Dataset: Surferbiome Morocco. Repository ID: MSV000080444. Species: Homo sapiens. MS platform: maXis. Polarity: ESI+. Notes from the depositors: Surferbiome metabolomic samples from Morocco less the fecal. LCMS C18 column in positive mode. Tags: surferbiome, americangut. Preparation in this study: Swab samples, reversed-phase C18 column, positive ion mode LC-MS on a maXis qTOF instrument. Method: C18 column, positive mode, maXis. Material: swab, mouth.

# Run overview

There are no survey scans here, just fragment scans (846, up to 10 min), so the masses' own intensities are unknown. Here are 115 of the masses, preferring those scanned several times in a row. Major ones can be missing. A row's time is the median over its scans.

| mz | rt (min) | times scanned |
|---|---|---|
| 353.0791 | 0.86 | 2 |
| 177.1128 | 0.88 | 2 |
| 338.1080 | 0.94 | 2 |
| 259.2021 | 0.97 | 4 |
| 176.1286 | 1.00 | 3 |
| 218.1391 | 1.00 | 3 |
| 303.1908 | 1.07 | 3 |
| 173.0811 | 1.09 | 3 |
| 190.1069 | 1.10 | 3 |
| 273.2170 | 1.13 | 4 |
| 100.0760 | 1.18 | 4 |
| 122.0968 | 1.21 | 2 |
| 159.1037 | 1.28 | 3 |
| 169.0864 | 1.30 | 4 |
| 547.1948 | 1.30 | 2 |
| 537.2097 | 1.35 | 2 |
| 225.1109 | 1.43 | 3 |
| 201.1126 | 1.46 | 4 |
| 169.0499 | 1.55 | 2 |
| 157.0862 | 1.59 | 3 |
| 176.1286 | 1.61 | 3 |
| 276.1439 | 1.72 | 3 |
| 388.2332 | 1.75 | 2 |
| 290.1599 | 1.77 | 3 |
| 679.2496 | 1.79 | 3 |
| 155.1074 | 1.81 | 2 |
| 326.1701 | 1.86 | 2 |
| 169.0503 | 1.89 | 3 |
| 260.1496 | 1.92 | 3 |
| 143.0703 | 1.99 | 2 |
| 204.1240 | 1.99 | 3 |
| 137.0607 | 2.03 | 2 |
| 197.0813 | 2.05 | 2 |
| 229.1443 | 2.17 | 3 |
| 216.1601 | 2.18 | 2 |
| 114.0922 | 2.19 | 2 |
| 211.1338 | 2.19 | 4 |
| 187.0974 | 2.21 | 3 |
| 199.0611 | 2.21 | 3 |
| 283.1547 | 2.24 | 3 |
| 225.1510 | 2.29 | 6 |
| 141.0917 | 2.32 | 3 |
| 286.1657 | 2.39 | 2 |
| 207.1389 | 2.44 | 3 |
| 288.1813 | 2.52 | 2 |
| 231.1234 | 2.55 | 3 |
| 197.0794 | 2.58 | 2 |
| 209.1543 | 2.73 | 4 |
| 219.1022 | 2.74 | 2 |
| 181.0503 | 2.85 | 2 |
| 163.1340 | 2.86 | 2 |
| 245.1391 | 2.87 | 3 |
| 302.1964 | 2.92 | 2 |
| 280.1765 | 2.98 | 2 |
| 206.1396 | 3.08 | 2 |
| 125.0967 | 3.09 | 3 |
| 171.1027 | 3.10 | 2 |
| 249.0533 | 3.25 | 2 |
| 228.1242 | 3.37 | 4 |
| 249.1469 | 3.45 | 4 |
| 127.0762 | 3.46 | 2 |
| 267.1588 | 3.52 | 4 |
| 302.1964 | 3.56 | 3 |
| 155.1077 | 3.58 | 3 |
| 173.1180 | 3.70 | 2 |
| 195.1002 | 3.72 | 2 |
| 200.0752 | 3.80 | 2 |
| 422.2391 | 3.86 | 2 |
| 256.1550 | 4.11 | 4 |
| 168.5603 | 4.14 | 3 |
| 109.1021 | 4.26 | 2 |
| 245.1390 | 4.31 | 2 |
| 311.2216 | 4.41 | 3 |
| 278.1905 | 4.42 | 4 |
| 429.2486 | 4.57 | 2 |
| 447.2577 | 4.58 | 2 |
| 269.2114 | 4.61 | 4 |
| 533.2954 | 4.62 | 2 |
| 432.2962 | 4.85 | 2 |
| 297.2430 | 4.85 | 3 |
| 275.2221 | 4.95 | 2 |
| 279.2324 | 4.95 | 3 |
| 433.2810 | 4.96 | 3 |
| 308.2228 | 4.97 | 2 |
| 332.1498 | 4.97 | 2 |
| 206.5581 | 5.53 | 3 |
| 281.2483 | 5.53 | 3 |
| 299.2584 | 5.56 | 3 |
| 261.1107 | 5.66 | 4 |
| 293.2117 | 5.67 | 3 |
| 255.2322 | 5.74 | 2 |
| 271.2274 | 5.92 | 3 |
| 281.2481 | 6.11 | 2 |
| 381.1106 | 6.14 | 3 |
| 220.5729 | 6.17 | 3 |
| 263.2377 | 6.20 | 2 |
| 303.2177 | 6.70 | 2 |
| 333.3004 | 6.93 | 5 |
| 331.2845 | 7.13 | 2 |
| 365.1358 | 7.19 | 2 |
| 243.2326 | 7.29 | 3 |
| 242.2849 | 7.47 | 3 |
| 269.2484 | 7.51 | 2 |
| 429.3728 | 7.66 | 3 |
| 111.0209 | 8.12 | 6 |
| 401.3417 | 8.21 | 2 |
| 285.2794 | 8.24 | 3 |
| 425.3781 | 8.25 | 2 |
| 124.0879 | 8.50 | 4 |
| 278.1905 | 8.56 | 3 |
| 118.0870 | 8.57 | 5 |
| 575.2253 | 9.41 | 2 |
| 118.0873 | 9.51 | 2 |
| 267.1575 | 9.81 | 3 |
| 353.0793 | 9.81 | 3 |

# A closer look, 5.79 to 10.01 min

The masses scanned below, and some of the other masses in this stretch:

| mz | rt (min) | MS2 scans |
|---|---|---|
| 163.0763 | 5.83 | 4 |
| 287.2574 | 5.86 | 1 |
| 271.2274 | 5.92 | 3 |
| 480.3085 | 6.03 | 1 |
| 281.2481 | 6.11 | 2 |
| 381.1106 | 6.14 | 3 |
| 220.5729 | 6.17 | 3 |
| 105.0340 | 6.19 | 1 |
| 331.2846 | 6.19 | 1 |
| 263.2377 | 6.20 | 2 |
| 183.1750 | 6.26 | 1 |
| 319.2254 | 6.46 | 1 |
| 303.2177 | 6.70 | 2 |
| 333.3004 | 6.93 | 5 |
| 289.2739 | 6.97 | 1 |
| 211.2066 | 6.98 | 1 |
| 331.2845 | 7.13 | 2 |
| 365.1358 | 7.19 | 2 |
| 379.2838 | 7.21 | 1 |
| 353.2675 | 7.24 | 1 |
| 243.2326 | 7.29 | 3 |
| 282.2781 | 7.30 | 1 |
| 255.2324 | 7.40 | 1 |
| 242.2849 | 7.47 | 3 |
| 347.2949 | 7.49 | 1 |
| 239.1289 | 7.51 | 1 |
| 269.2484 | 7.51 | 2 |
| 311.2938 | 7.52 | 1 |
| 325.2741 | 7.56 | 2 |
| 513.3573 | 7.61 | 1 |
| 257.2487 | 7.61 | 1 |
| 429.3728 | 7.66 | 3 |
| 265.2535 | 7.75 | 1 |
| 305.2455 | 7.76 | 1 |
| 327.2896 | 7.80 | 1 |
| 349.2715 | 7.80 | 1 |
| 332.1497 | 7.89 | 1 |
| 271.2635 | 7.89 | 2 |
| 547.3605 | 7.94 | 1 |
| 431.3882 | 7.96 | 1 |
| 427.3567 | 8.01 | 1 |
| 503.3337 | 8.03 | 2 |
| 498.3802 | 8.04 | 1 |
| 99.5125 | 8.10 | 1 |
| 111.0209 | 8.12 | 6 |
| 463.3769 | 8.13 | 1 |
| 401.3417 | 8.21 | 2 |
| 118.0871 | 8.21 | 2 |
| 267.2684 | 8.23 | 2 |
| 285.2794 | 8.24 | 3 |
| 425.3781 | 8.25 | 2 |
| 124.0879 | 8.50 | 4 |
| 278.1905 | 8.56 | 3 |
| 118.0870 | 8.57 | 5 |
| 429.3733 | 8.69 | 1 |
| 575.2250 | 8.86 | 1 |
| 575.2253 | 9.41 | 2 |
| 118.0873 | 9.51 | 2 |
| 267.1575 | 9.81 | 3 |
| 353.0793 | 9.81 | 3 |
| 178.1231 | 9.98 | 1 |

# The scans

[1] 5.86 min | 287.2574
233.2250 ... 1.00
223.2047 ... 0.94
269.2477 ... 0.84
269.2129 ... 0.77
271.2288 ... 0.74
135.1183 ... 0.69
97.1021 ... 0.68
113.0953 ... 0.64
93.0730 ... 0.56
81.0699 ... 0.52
Precursor loses H2O to 269.2477, 3 H2O to 233.2250. Fragments with one fitting formula: 97.1021 C7H13+.

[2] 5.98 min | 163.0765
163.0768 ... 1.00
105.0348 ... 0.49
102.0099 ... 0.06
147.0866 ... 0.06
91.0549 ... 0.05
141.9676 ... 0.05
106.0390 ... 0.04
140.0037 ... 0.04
The ion is C10H11O2+. Possibly formed in the source.
Peak formulas, by exact mass: 163.0768: precursor | 105.0348: C7H5O+ (loss of C3H6O) | 91.0549: C7H7+ (loss of C3H4O2)

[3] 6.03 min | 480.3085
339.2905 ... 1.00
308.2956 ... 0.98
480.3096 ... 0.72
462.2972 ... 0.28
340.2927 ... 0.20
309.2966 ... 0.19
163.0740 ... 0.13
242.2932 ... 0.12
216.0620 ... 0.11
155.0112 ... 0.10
Tentatively the lipid LPE 18:1 (C23H46NO7P, [M+H]+).
Peak formulas, by exact mass: 480.3096: precursor | 462.2972: C23H45NO6P+ (loss of H2O) | 339.2905: C21H39O3+ | 308.2956: C20H38NO+ | 155.0112: C3H8O5P+

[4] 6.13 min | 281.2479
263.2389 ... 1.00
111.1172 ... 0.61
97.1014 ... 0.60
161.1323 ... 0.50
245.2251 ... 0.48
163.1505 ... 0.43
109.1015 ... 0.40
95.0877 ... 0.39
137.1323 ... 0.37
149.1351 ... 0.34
The ion is C18H33O2+.
Peak formulas, by exact mass: 263.2389: C18H31O+ (loss of H2O) | 163.1505: C12H19+ | 149.1351: C11H17+ | 137.1323: C10H17+ | 111.1172: C8H15+ | 109.1015: C8H13+ | 97.1014: C7H13+ | 95.0877: C7H11+

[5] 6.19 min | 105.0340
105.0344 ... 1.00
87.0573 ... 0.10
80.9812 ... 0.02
Tentative composition C7H5O+. Possibly formed in the source.

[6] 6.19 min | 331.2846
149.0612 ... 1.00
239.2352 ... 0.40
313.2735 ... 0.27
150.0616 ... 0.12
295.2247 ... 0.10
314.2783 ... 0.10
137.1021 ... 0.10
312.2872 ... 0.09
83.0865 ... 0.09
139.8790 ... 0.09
Tentative composition C19H39O4+. This spectrum alone may not be enough to confirm it.

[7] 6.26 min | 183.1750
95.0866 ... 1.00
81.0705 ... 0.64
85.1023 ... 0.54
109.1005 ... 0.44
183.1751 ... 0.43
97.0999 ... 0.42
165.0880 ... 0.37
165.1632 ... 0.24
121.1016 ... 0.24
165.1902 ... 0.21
The ion is C12H23O+.

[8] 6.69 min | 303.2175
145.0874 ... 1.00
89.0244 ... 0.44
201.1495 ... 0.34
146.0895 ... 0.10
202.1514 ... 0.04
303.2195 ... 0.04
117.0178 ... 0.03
[M+H]+ of C16H30O5, probably dibutyl 2-butoxybutanedioate, CCCCOC(=O)CC(OCCCC)C(=O)OCCCC.
Ranked candidates for C16H30O5 [M+H]+: dibutyl 2-butoxybutanedioate, CCCCOC(=O)CC(OCCCC)C(=O)OCCCC, p=0.72 | bis(2-methylpropyl) 2-(2-methylpropoxy)butanedioate, CC(C)COC(=O)CC(OCC(C)C)C(=O)OCC(C)C, p=0.03 | other, p=0.25
Peak formulas, by exact mass: 303.2195: precursor | 201.1495: C11H21O3+ | 145.0874: C7H13O3+ | 89.0244: C3H5O3+

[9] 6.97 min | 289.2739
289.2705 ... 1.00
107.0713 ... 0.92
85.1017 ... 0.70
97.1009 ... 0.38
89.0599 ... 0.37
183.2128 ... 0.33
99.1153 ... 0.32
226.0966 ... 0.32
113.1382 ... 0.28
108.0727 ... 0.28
Fragments with one fitting formula: 89.0599 C4H9O2+, 85.1017 C6H13+.

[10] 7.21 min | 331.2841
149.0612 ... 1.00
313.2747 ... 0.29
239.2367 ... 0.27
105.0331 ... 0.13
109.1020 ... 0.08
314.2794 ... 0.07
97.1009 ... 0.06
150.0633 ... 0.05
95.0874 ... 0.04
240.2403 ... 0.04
The ion is C19H39O4+.

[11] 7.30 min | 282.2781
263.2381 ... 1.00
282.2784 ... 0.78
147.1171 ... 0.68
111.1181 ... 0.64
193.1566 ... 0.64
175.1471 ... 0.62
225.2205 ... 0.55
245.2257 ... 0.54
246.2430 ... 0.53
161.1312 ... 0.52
Tentative composition C18H36NO+. This scan alone may not settle the call. Some main peaks are unassigned, so the spectrum may be mixed.

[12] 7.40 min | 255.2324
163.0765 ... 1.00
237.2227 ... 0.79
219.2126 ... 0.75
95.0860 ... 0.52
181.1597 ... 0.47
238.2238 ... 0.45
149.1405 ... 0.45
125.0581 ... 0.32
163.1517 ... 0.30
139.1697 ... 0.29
Tentative composition C16H31O2+. Some main peaks are unassigned, so the spectrum may be mixed.

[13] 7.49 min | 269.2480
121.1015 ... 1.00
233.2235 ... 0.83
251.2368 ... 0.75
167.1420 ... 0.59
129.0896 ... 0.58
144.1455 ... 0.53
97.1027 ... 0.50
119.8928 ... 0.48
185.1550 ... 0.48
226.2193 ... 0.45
Tentative composition C17H33O2+.

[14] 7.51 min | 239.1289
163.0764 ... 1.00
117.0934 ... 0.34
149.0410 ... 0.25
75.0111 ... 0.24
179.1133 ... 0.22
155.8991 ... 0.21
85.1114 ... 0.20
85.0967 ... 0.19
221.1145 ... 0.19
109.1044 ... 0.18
The ion is C13H19O4+. This scan alone may not settle the call. Some main peaks are unassigned, so the spectrum may be mixed.

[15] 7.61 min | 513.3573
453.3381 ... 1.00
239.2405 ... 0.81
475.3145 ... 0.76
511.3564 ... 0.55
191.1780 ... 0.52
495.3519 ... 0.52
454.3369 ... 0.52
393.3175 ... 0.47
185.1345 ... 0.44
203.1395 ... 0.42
Tentative composition C32H49O5+. This scan alone may not settle the call.

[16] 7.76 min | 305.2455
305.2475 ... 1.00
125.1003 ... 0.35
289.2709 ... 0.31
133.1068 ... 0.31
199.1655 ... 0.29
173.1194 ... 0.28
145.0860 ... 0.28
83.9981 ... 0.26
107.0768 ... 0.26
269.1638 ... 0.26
The ion is C18H34NaO2+. This ion alone may not settle the call. Some main peaks are unassigned, so the spectrum may be mixed.

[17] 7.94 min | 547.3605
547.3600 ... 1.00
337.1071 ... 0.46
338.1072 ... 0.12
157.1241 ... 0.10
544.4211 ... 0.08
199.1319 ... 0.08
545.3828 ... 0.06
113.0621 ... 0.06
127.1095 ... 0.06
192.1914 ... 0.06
Fragments with one fitting formula: 113.0621 C6H9O2+.

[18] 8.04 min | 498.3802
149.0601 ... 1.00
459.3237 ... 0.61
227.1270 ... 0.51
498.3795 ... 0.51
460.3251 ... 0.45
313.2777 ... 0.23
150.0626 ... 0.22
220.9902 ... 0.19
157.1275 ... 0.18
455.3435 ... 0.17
Unassigned.

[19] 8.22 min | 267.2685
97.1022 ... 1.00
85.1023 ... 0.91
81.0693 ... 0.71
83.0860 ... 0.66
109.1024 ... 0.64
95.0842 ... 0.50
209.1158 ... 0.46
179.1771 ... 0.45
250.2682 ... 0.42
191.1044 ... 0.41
The ion is C18H35O+.

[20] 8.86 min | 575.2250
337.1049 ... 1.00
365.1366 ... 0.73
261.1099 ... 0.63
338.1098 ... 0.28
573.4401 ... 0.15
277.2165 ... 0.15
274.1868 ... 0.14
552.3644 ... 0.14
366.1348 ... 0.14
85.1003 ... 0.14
Fragments with one fitting formula: 85.1003 C6H13+.

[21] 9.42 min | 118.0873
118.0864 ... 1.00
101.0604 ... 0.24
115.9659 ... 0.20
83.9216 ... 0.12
The ion is C5H12NO2+.

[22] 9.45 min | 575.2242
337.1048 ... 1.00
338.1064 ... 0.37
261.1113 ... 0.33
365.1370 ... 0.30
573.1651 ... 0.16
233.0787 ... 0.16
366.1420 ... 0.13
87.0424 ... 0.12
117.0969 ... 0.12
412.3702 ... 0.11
C31H36NaO9+; most likely C31H36O9 as [M+Na]+. No structure assigned. This scan alone may not settle the call.
Peak formulas, by exact mass: 365.1370: C20H22NaO5+ | 337.1048: C18H18NaO5+ | 261.1113: C13H18NaO4+ | 233.0787: C11H14NaO4+

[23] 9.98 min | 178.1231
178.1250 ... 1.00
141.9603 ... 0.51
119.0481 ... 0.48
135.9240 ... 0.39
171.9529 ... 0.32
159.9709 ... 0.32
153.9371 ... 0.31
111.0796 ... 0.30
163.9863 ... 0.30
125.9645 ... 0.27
Tentative composition C11H16NO+. This scan alone may not settle the call. Some main peaks are unassigned, so the spectrum may be mixed.

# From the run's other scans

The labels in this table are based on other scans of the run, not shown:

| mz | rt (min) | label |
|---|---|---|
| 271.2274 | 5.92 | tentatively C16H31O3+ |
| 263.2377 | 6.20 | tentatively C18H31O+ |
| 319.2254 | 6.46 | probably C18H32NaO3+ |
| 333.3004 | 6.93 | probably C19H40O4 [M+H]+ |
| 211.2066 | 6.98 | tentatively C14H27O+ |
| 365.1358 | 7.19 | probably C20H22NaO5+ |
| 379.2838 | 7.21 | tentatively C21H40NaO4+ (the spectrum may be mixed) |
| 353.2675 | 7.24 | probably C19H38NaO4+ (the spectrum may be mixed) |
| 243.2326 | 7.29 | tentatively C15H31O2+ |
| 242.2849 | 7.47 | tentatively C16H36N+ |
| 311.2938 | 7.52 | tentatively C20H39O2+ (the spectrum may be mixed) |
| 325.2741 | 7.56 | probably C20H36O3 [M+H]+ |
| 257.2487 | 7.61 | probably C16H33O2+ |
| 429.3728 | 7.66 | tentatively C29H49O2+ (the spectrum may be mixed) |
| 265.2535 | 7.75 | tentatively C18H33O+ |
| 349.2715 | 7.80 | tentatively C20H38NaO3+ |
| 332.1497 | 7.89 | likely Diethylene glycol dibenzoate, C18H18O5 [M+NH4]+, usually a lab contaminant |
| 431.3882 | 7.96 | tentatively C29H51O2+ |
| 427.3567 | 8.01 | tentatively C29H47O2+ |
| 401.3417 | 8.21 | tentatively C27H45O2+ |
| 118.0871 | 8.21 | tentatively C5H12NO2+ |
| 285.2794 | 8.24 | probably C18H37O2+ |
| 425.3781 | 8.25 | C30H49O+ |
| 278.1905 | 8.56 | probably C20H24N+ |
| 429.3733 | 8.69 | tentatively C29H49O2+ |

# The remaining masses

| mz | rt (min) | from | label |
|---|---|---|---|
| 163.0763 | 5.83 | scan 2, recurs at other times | C10H11O2+ (perhaps background, or a peak's tail) |
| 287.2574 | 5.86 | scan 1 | not assigned |
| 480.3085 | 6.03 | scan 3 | tentatively LPE 18:1, C23H46NO7P [M+H]+ |
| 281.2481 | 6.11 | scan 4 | C18H33O2+ |
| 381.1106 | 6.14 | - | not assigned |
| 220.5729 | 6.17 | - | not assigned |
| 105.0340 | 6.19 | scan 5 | tentatively C7H5O+ |
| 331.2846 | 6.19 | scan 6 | tentatively C19H39O4+ |
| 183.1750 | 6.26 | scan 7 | probably C12H23O+ |
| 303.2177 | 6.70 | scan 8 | likely dibutyl 2-butoxybutanedioate, C16H30O5 [M+H]+, usually a lab contaminant |
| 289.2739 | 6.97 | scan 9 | not assigned |
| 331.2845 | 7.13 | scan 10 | probably C19H39O4+ |
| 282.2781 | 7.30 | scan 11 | tentatively C18H36NO+ (the spectrum may be mixed) |
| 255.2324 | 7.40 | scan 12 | tentatively C16H31O2+ (the spectrum may be mixed) |
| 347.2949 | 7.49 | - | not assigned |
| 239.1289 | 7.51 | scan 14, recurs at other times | probably C13H19O4+ (the spectrum may be mixed) (perhaps background, or a peak's tail) |
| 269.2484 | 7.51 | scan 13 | tentatively C17H33O2+ |
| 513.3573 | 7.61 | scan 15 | tentatively C32H49O5+ |
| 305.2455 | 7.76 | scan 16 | probably C18H34NaO2+ (the spectrum may be mixed) |
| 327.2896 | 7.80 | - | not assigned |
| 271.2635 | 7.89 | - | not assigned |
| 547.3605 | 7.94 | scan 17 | not assigned |
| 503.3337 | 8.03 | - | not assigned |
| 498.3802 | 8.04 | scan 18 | not assigned |
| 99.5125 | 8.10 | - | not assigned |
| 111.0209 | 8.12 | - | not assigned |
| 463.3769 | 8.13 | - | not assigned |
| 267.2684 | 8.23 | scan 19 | probably C18H35O+ |
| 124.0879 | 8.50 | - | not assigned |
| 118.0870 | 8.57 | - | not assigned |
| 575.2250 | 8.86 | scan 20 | not assigned |
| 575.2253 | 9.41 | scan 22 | probably C31H36O9 [M+Na]+ |
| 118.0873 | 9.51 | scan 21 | probably C5H12NO2+ |
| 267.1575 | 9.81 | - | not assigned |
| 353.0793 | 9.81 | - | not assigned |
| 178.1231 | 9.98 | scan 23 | tentatively C11H16NO+ (the spectrum may be mixed) |